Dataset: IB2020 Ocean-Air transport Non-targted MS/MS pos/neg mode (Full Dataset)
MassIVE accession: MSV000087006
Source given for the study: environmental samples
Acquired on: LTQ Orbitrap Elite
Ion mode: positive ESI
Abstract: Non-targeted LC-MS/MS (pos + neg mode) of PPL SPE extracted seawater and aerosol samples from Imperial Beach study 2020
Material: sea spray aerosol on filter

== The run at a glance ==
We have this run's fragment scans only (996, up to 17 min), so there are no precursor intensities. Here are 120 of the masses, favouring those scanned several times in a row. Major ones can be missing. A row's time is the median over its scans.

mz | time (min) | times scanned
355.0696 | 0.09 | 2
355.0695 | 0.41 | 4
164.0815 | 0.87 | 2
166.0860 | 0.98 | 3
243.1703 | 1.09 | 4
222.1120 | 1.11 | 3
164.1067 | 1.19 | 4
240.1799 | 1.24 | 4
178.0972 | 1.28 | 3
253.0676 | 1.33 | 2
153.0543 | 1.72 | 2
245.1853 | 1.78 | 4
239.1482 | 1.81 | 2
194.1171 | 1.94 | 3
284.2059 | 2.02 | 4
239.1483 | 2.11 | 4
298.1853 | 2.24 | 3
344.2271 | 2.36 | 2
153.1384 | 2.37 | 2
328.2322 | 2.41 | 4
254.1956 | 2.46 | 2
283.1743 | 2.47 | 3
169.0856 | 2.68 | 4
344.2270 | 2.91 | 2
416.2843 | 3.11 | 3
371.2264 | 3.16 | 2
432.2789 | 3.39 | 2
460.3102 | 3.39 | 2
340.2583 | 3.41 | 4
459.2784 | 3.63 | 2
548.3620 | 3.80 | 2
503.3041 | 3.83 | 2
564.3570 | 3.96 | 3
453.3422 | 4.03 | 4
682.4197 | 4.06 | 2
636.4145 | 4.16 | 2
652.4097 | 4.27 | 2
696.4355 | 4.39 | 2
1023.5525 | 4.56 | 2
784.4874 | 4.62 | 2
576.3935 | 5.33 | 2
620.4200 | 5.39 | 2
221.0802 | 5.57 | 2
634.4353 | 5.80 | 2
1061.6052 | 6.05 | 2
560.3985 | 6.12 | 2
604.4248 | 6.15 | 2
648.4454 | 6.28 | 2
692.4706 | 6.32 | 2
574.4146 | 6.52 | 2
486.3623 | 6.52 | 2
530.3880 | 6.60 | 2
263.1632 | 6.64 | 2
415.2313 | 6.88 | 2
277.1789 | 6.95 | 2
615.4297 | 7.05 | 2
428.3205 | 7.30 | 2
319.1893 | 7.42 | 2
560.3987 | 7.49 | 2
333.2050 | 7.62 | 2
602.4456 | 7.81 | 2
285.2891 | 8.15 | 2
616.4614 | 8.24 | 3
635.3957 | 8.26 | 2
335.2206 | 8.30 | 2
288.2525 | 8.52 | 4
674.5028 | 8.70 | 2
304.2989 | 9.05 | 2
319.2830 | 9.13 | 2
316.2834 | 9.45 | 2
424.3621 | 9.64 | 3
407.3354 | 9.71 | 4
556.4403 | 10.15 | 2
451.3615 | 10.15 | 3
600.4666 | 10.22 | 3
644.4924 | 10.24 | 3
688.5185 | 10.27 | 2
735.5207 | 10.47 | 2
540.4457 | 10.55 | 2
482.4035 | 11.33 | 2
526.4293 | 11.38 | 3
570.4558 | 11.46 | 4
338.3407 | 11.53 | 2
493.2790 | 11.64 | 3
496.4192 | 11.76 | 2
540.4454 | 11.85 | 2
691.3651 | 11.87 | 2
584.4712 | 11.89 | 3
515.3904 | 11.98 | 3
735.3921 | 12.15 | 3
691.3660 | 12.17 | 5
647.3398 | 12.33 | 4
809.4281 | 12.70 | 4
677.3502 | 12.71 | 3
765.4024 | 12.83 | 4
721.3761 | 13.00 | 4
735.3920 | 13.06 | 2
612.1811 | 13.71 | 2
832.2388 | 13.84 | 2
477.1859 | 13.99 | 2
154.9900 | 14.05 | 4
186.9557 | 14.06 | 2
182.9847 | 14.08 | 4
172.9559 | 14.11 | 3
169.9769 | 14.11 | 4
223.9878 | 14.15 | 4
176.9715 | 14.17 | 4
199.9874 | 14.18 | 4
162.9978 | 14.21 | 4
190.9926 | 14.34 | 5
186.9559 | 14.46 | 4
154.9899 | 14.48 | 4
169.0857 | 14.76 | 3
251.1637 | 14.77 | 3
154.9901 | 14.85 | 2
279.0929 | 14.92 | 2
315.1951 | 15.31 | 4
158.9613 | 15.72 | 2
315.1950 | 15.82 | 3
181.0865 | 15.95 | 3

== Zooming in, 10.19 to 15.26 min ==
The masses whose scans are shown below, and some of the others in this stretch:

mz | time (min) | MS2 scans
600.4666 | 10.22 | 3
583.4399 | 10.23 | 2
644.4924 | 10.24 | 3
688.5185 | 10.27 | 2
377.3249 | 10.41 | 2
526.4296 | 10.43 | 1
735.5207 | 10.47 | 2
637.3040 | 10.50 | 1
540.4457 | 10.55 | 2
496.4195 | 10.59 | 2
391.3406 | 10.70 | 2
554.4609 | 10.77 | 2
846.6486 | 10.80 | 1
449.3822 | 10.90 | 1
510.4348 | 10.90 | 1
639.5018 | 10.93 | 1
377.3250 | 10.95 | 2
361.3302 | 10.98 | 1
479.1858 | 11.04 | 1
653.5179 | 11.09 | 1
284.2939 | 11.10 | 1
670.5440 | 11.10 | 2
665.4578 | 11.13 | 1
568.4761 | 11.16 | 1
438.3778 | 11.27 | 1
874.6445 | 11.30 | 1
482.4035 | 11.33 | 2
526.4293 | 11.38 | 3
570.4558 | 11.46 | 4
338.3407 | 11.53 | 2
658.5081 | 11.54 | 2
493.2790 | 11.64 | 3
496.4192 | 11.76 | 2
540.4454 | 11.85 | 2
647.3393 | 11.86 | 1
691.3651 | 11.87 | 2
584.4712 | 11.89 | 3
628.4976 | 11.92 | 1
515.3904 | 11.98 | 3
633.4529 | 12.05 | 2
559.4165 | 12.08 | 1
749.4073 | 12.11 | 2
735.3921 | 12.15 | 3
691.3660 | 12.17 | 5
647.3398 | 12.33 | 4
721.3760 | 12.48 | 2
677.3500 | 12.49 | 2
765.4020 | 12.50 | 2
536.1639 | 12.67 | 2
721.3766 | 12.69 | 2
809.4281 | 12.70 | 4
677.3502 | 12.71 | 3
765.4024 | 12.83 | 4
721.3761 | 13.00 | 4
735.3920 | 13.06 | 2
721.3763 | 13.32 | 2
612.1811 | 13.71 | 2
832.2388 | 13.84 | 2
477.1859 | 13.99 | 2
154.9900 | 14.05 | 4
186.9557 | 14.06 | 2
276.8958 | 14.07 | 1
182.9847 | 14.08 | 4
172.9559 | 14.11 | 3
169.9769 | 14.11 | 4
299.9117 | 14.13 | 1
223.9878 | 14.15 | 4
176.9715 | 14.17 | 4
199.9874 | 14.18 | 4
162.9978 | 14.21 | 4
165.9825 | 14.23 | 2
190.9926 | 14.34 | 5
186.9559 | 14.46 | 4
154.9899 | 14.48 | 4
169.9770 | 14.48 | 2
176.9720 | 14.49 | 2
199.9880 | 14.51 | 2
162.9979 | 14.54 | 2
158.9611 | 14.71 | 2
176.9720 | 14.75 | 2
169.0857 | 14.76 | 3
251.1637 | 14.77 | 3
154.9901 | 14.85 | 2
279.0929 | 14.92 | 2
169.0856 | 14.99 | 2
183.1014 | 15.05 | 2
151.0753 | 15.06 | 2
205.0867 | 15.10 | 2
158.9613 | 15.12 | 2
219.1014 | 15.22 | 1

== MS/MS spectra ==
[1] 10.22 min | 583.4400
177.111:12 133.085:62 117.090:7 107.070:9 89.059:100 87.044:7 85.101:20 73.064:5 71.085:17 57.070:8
Assigned ions: 177.111 C8H17O4+, 133.085 C6H13O3+, 107.070 C4H11O3+, 89.059 C4H9O2+, 85.101 C6H13+, 71.085 C5H11+. [M+H]+ of C30H62O10; probably Polidocanol, CCCCCCCCCCCCOCCOCCOCCOCCOCCOCCOCCOCCOCCO or a near isomer. (p = 0.85) Class: Organooxygen compounds.

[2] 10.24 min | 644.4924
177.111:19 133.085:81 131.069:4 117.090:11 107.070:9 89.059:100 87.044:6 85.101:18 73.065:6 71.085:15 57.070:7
Tentatively CCCCCCCCCCCCOCCOCCOCCOCCOCCOCCOCCOCCOCCOCCO or a related isomer (C32H66O11, [M+NH4]+). (p = 0.52) Class: Organooxygen compounds.

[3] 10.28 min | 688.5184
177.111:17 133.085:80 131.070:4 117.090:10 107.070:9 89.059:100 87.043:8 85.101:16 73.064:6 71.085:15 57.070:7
Assigned product ions: 177.111 C8H17O4+, 133.085 C6H13O3+, 89.059 C4H9O2+, 85.101 C6H13+. Tentatively CCCCCCCCCCCCOCCOCCOCCOCCOCCOCCOCCOCCOCCOCCOCCO or a related isomer (C34H70O12, [M+NH4]+). (p = 0.56) Class: Organooxygen compounds.

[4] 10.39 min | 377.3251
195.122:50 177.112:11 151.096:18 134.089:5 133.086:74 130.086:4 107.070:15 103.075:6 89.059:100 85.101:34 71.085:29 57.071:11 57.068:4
Assigned ions: 195.122 C8H19O5+, 151.096 C6H15O4+, 85.101 C6H13+, 71.085 C5H11+. Tentatively 2-[2-[2-(2-tridecoxyethoxy)ethoxy]ethoxy]ethanol, CCCCCCCCCCCCCOCCOCCOCCOCCO or a related isomer (C21H44O5, [M+H]+). (p = 0.57) Class: Organooxygen compounds.

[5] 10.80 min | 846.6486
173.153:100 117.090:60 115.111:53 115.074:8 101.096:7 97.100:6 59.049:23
Assigned product ions: 173.153 C10H21O2+, 117.090 C6H13O2+, 115.111 C7H15O+, 59.049 C3H7O+. Ion C43H92NO14+, likely [M+NH4]+ of C43H88O14; structure open. (p = 0.83). Class: Organooxygen compounds.
Ranked candidates for C43H88O14 [M+NH4]+:
  CCCCOCC(C)OCC(C)OCC(C)OCC(C)OCC(C)OCC(C)OCC(C)OCC(C)OCC(C)OCC(C)OCC(C)OCC(C)OCC(C)O (in silico), p=17%
  CCCCOC(C)COC(C)COC(C)COC(C)COC(C)COC(C)COC(C)COC(C)COC(C)COC(C)COC(C)COC(C)COC(C)CO, p=9%
  other, p=74%

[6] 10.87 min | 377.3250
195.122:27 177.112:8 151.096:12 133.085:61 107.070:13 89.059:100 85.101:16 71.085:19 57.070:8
Assigned ions: 195.122 C8H19O5+, 85.101 C6H13+, 71.085 C5H11+. Tentatively 2-[2-[2-(2-tridecoxyethoxy)ethoxy]ethoxy]ethanol, CCCCCCCCCCCCCOCCOCCOCCOCCO or a related isomer (C21H44O5, [M+H]+). (p = 0.58) Class: Organooxygen compounds.

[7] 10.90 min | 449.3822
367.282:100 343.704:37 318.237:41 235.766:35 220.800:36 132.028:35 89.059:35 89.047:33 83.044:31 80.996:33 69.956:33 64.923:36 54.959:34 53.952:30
The ion is C25H53O6+. A better scan would help confirm this.

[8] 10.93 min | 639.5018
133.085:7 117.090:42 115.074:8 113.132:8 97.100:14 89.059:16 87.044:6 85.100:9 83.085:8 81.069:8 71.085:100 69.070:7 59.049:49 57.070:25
Ion formula probably C34H71O10+. Another ion of the same compound would help confirm this. (p = 0.81)

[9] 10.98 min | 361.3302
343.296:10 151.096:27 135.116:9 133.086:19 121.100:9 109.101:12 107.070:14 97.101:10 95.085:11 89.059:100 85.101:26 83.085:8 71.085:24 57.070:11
Fragment formulas: 151.096 C6H15O4+, 107.070 C4H11O3+, 85.101 C6H13+, 71.085 C5H11+. The ion is C21H45O4+. (p = 0.99) Class: Organooxygen compounds. May be an in-source fragment.

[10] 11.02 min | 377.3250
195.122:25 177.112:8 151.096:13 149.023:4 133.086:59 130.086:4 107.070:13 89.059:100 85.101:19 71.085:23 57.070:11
Fragment formulas: 195.122 C8H19O5+, 107.070 C4H11O3+, 85.101 C6H13+, 71.085 C5H11+. Tentatively 2-[2-[2-(2-tridecoxyethoxy)ethoxy]ethoxy]ethanol, CCCCCCCCCCCCCOCCOCCOCCOCCO or a related isomer (C21H44O5, [M+H]+). (p = 0.58) Class: Organooxygen compounds.

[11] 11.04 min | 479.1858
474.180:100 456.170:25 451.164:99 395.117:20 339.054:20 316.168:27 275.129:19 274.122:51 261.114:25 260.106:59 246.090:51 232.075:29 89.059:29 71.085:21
Fragments with one fitting formula: 89.059 C4H9O2+, 71.085 C5H11+. Often a marker: 89.059 (polyethylene glycol unit); isomers are possible.

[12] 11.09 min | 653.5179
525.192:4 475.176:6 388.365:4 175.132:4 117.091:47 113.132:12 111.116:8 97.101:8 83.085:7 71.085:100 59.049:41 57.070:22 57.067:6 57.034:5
Assigned ions: 117.091 C6H13O2+, 71.085 C5H11+, 59.049 C3H7O+, 57.070 C4H9+. Ion C35H73O10+, likely [M+H]+ of C35H72O10; structure open. (p = 0.82). Class: Organooxygen compounds.
Ranked candidates for C35H72O10 [M+H]+:
  CCCCCCCCOCC(C)OCC(C)OCC(C)OCC(C)OCC(C)OCC(C)OCC(C)OCC(C)OCC(C)O (in silico), p=16%
  CCCCCCCCCCCCOCCOCCOCCOCCOC(C)COC(C)COC(C)COC(C)COC(C)CO, p=4%
  CC(C)COCC(C)OCC(C)OCC(C)OCC(C)OCC(C)OCC(C)OCC(C)OCC(C)OCC(C)OCC(C)C, p=3%
  other, p=77%

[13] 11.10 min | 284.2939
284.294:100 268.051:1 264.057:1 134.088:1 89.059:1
The ion is C18H38NO+.

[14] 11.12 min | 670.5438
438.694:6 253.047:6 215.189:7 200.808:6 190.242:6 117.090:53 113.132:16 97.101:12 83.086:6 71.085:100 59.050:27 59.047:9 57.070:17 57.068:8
Appears at about the same time as scan 12, and together they fit one molecule, C35H72O10, as [M+H]+ there and [M+NH4]+ here. So this ion is probably C35H76NO10+.

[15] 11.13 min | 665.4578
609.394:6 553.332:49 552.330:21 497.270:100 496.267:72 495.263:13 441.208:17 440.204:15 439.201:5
Ion formula probably C42H64O4P+. What was isolated is the M+2 isotope of that ion.

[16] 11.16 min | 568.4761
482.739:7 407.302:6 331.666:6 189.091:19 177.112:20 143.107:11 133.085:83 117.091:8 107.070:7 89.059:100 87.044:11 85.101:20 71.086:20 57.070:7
Fragment formulas: 189.091 C12H13O2+, 87.044 C4H7O2+, 85.101 C6H13+, 71.086 C5H11+. Tentatively CCCCCCCCCCCCCCCCOCCOCCOCCOCCOCCOCCOCCO or a related isomer (C30H62O8, [M+NH4]+). (p = 0.61) Class: Organooxygen compounds.

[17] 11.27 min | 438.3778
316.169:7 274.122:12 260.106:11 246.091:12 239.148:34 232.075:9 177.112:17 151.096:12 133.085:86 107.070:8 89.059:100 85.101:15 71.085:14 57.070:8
Assigned product ions: 239.148 C10H23O6+, 85.101 C6H13+. Ion C23H52NO6+, likely [M+NH4]+ of C23H48O6; structure open. (p = 0.83). Class: Organooxygen compounds.
Ranked candidates for C23H48O6 [M+NH4]+:
  2-[2-[2-[2-(2-tridecoxyethoxy)ethoxy]ethoxy]ethoxy]ethanol, CCCCCCCCCCCCCOCCOCCOCCOCCOCCO, p=20%
  CCCCCCCCCCCC(C)OCCOCCOCCOCCOCCO (in silico), p=11%
  other, p=69%

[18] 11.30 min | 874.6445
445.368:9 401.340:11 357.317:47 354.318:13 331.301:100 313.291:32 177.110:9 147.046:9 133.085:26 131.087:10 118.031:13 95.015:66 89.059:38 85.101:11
Ion formula probably C44H92NO15+. A better scan would help confirm this.

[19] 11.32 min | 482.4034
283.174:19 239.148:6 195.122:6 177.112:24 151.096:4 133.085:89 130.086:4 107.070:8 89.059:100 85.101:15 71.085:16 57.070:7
Fragments: 283.174 C12H27O7+, 85.101 C6H13+, 71.085 C5H11+. Ion C25H56NO7+, likely [M+NH4]+ of C25H52O7; structure open. (p = 0.87). Class: Organooxygen compounds.
Ranked candidates for C25H52O7 [M+NH4]+:
  CCCCCCCCCCCCCOCCOCCOCCOCCOCCOCCO, p=27%
  CCCCCCCCCCCC(C)OCCOCCOCCOCCOCCOCCO (in silico), p=8%
  other, p=65%

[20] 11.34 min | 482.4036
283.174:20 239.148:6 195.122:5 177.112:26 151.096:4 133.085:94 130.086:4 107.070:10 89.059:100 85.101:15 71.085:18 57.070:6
Assigned ions: 283.174 C12H27O7+, 71.085 C5H11+. Ion C25H56NO7+, likely [M+NH4]+ of C25H52O7; structure open. (p = 0.87). Class: Organooxygen compounds.
Ranked candidates for C25H52O7 [M+NH4]+:
  CCCCCCCCCCCCCOCCOCCOCCOCCOCCOCCO, p=27%
  CCCCCCCCCCCC(C)OCCOCCOCCOCCOCCOCCO (in silico), p=8%
  other, p=65%

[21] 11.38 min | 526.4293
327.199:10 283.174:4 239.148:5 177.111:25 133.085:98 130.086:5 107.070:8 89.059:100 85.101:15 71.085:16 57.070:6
Assigned product ions: 85.101 C6H13+, 71.085 C5H11+. Tentatively CCCCCCCCCCCCCOCCOCCOCCOCCOCCOCCOCCO or a related isomer (C27H56O8, [M+NH4]+). (p = 0.68) Class: Organooxygen compounds.

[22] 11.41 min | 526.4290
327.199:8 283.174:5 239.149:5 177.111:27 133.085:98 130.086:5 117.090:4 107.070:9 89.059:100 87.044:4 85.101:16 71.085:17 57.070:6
Peaks explained: 85.101 C6H13+, 71.085 C5H11+. Tentatively CCCCCCCCCCCCCOCCOCCOCCOCCOCCOCCOCCO or a related isomer (C27H56O8, [M+NH4]+). (p = 0.67) Class: Organooxygen compounds.

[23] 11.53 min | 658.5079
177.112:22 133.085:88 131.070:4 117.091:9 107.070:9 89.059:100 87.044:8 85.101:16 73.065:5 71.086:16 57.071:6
Assigned product ions: 177.112 C8H17O4+, 133.085 C6H13O3+, 89.059 C4H9O2+. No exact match. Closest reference: Polidocanol, CCCCCCCCCCCCOCCOCCOCCOCCOCCOCCOCCOCCOCCO ([M+NH4]+ 600.4681), shifted by +58.0419 (+C3H6O). Ion C33H72NO11+, neutral C33H68O11. The scaffold is a hypothesis.

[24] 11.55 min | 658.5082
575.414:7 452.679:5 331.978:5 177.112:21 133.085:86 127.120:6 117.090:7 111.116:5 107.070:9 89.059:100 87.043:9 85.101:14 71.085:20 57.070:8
Assigned ions: 177.112 C8H17O4+, 133.085 C6H13O3+, 89.059 C4H9O2+. Tentatively C13-Alcohol-10-ethoxylate, CCCCCCCCCCCCCOCCOCCOCCOCCOCCOCCOCCOCCOCCOCCO or a related isomer (C33H68O11, [M+NH4]+). (p = 0.52). Class: Organooxygen compounds.
Ranked candidates for C33H68O11 [M+NH4]+:
  C13-Alcohol-10-ethoxylate, CCCCCCCCCCCCCOCCOCCOCCOCCOCCOCCOCCOCCOCCOCCO, p=20%
  CC(C)CCCCCCCCCCOCCOCCOCCOCCOCCOCCOCCOCCOCCOCCO, p=4%
  other, p=76%

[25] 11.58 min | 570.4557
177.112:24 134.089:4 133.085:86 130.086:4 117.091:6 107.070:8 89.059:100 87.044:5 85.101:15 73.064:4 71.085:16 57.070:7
Fragment formulas: 177.112 C8H17O4+, 133.085 C6H13O3+, 89.059 C4H9O2+, 71.085 C5H11+. Tentatively CCCCCCCCCCCCCOCCOCCOCCOCCOCCOCCOCCOCCO or a related isomer (C29H60O9, [M+NH4]+). (p = 0.52). Class: Organooxygen compounds.
Ranked candidates for C29H60O9 [M+NH4]+:
  CCCCCCCCCCCCCOCCOCCOCCOCCOCCOCCOCCOCCO, p=32%
  CC(C)CCCCCCCCCCOCCOCCOCCOCCOCCOCCOCCOCCO, p=10%
  other, p=58%

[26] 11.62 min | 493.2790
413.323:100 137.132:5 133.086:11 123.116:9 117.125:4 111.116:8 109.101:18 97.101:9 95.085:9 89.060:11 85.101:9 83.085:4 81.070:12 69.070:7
Neutral losses: SO3 to 413.323. Fragment formulas: 413.323 C22H46NaO5+, 109.101 C8H13+. Ion formula probably C22H46NaO8S+. (p = 0.68).
Ranked candidates for C22H46O8S [M+Na]+:
  CCCCCCCCCCCCCCOCCOCCOCCOCCOS(=O)(=O)O, p=17%
  CCCCCCCCCCCCCCCCOCC(O)COCC(O)COS(=O)(=O)O (in silico), p=3%
  other, p=80%

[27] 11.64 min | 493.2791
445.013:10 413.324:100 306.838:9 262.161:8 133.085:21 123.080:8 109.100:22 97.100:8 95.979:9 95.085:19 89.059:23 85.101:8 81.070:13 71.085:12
The ion is C22H46NaO8S+. A better scan would help confirm this.

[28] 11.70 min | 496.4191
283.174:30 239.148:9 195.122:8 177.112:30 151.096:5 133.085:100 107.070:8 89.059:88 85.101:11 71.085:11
Fragments: 283.174 C12H27O7+, 239.148 C10H23O6+, 195.122 C8H19O5+, 107.070 C4H11O3+, 85.101 C6H13+, 71.085 C5H11+. Ion C26H58NO7+, likely [M+NH4]+ of C26H54O7; structure open. (p = 0.90) Class: Organooxygen compounds.

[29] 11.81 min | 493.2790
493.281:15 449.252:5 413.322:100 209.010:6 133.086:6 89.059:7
Neutral losses: SO3 to 413.322. Ion C22H46NaO8S+, likely [M+Na]+ of C22H46O8S; structure open. A better scan would help confirm this. (p = 0.85)

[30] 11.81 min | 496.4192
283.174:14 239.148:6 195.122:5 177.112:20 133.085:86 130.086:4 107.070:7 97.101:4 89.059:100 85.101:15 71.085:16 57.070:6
Fragments: 283.174 C12H27O7+, 85.101 C6H13+, 71.085 C5H11+. Tentatively 3,6,9,12,15,18-Hexaoxadotriacontan-1-ol, CCCCCCCCCCCCCCOCCOCCOCCOCCOCCOCCO or a related isomer (C26H54O7, [M+NH4]+). (p = 0.52). Class: Organooxygen compounds.
Ranked candidates for C26H54O7 [M+NH4]+:
  3,6,9,12,15,18-Hexaoxadotriacontan-1-ol, CCCCCCCCCCCCCCOCCOCCOCCOCCOCCOCCO, p=34%
  other, p=66%

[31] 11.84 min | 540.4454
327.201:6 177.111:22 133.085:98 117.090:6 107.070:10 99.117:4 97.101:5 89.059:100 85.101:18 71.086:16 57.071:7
Assigned product ions: 327.201 C14H31O8+, 117.090 C6H13O2+, 107.070 C4H11O3+, 97.101 C7H13+, 85.101 C6H13+, 71.086 C5H11+. Tentatively CCCCCCCCCCCCCCOCCOCCOCCOCCOCCOCCOCCO or a related isomer (C28H58O8, [M+NH4]+). (p = 0.52). Class: Organooxygen compounds.
Ranked candidates for C28H58O8 [M+NH4]+:
  CCCCCCCCCCCCCCOCCOCCOCCOCCOCCOCCOCCO, p=32%
  other, p=68%

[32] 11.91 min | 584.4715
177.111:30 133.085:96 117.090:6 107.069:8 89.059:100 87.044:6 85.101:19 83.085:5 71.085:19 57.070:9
Assigned product ions: 133.085 C6H13O3+, 89.059 C4H9O2+. Tentatively CCCCCCCCCCCCCCOCCOCCOCCOCCOCCOCCOCCOCCO or a related isomer (C30H62O9, [M+NH4]+). (p = 0.53). Class: Organooxygen compounds.
Ranked candidates for C30H62O9 [M+NH4]+:
  CCCCCCCCCCCCCCOCCOCCOCCOCCOCCOCCOCCOCCO, p=36%
  other, p=64%

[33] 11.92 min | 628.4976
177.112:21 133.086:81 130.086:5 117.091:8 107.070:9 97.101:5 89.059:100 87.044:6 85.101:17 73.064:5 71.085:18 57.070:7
Assigned product ions: 177.112 C8H17O4+, 133.086 C6H13O3+, 89.059 C4H9O2+. The ion is C32H70NO10+. (p = 0.99) Class: Organooxygen compounds.

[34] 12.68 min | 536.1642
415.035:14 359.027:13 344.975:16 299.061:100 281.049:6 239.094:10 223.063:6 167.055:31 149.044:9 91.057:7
Reads as siloxane background ion. (p = 0.95)

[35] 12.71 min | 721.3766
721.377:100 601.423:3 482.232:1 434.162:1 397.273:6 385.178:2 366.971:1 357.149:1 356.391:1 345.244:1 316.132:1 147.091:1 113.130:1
Neutral losses: C12H20O10 to 397.273. Fragments with one fitting formula: 147.091 C9H11N2+.

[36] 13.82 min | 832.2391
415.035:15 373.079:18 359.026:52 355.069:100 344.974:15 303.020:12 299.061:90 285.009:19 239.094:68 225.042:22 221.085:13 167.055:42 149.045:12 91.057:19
Reads as siloxane background ion. (p = 0.95)

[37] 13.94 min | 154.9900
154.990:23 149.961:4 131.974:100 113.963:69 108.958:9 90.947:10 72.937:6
Reads as inorganic or metal-containing ion. (p = 0.80)

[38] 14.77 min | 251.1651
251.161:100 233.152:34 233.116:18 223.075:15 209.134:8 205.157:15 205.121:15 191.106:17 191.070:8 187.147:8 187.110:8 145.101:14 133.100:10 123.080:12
Fragments with one fitting formula: 145.101 C11H13+, 123.080 C8H11O+.

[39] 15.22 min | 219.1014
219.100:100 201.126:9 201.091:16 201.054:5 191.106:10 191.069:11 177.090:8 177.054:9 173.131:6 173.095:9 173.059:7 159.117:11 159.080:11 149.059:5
Neutral losses: H2O to 201.091, CO to 191.106, CH2O2 to 173.095, C2H4O2 to 159.080. Ion formula probably C13H15O3+. A better scan would help confirm this. (p = 0.83)

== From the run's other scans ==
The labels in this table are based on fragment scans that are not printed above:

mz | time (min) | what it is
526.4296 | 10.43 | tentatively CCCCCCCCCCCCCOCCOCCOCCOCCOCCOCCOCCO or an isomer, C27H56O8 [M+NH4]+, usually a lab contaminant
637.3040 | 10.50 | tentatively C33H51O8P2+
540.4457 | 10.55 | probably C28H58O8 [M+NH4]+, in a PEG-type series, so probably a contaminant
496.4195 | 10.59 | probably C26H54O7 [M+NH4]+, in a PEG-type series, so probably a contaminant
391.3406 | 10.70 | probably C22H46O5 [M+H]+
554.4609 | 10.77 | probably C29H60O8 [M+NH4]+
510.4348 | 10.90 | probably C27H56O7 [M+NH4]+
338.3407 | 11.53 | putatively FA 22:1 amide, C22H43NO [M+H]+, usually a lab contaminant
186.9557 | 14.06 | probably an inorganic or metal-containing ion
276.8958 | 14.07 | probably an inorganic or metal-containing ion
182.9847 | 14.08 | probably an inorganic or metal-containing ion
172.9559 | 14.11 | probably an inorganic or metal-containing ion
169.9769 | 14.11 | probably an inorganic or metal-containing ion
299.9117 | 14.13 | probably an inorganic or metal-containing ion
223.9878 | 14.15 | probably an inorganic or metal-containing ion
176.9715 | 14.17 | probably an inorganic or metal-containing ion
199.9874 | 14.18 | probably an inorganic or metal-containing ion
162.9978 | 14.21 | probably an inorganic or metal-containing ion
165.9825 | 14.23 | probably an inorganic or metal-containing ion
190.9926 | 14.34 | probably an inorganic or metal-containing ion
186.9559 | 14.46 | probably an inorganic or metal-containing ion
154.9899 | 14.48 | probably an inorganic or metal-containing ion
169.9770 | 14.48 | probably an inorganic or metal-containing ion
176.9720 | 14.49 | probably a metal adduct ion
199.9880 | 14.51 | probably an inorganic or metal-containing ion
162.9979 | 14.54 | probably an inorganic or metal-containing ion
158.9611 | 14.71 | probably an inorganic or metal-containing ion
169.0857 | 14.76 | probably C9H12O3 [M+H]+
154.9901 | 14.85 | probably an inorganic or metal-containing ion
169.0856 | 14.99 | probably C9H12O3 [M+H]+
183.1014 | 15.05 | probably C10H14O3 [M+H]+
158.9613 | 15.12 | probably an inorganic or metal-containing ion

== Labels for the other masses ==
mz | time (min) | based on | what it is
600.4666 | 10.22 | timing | probably [M+NH4]+ of the molecule that gives 583.4399 (likely Polidocanol or an isomer), usually a lab contaminant
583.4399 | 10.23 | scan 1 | likely Polidocanol or an isomer, C30H62O10 [M+H]+, usually a lab contaminant
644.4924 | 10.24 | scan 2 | tentatively CCCCCCCCCCCCOCCOCCOCCOCCOCCOCCOCCOCCOCCOCCO or an isomer, C32H66O11 [M+NH4]+, usually a lab contaminant
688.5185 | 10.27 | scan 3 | tentatively CCCCCCCCCCCCOCCOCCOCCOCCOCCOCCOCCOCCOCCOCCOCCO or an isomer, C34H70O12 [M+NH4]+, usually a lab contaminant
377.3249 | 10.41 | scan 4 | tentatively 2-[2-[2-(2-tridecoxyethoxy)ethoxy]ethoxy]ethanol or an isomer, C21H44O5 [M+H]+, usually a lab contaminant
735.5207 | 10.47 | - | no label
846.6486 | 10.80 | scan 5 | probably C43H88O14 [M+NH4]+
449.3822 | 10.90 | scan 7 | probably C25H53O6+
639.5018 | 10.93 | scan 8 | tentatively C34H71O10+
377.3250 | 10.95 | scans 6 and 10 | tentatively 2-[2-[2-(2-tridecoxyethoxy)ethoxy]ethoxy]ethanol or an isomer, C21H44O5 [M+H]+, usually a lab contaminant
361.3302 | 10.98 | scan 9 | C21H45O4+
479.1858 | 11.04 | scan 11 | no label
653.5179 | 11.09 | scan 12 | probably C35H72O10 [M+H]+
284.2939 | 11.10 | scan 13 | probably C18H38NO+
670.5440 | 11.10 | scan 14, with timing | probably [M+NH4]+ of the molecule that gives 653.5179 (C35H72O10)
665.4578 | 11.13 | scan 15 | perhaps an isotope peak of C42H64O4P+
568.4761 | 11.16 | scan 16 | tentatively CCCCCCCCCCCCCCCCOCCOCCOCCOCCOCCOCCOCCO or an isomer, C30H62O8 [M+NH4]+, usually a lab contaminant
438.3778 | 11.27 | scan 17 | probably C23H48O6 [M+NH4]+
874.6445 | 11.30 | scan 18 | tentatively C44H92NO15+
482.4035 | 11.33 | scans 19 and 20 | probably C25H52O7 [M+NH4]+
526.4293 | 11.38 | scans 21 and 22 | tentatively CCCCCCCCCCCCCOCCOCCOCCOCCOCCOCCOCCO or an isomer, C27H56O8 [M+NH4]+, usually a lab contaminant
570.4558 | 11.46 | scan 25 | tentatively CCCCCCCCCCCCCOCCOCCOCCOCCOCCOCCOCCOCCO or an isomer, C29H60O9 [M+NH4]+, usually a lab contaminant
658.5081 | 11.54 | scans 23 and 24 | tentatively C13-Alcohol-10-ethoxylate or an isomer, C33H68O11 [M+NH4]+, usually a lab contaminant
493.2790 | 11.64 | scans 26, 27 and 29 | probably C22H46O8S [M+Na]+
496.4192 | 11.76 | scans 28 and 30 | tentatively 3,6,9,12,15,18-Hexaoxadotriacontan-1-ol or an isomer, C26H54O7 [M+NH4]+, usually a lab contaminant
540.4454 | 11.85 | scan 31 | tentatively CCCCCCCCCCCCCCOCCOCCOCCOCCOCCOCCOCCO or an isomer, C28H58O8 [M+NH4]+, usually a lab contaminant
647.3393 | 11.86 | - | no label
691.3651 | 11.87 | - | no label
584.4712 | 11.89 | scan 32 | tentatively CCCCCCCCCCCCCCOCCOCCOCCOCCOCCOCCOCCOCCO or an isomer, C30H62O9 [M+NH4]+, usually a lab contaminant
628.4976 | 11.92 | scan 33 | C32H70NO10+
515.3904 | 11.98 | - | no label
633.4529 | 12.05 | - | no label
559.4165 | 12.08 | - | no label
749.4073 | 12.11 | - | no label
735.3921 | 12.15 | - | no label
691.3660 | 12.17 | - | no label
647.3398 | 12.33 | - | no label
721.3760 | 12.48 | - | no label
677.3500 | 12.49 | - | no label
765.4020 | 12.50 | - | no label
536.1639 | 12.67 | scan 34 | probably a siloxane background ion
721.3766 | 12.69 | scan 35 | no label
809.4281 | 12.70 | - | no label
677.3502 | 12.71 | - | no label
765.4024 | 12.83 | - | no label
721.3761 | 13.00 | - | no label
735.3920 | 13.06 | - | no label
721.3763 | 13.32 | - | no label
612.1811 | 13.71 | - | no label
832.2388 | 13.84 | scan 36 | probably a siloxane background ion
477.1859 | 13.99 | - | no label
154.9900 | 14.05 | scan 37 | probably an inorganic or metal-containing ion
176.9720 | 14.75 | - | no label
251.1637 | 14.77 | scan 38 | no label
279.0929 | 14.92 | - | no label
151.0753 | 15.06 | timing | probably [M+H-H2O]+ of the molecule that gives 169.0856 (C9H12O3)
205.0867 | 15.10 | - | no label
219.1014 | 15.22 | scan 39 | tentatively C13H15O3+

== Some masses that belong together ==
- At 10.23 min, 2 masses probably come from one molecule, likely Polidocanol or an isomer (C30H62O10), usually a lab contaminant: 583.4399 [M+H]+ and 600.4666 [M+NH4]+.
- At 11.09 min, 2 masses probably come from one molecule, C35H72O10: 653.5179 [M+H]+ and 670.5440 [M+NH4]+.
- At 14.99 min, 2 masses probably come from one molecule, C9H12O3: 169.0856 [M+H]+ and 151.0753 [M+H-H2O]+.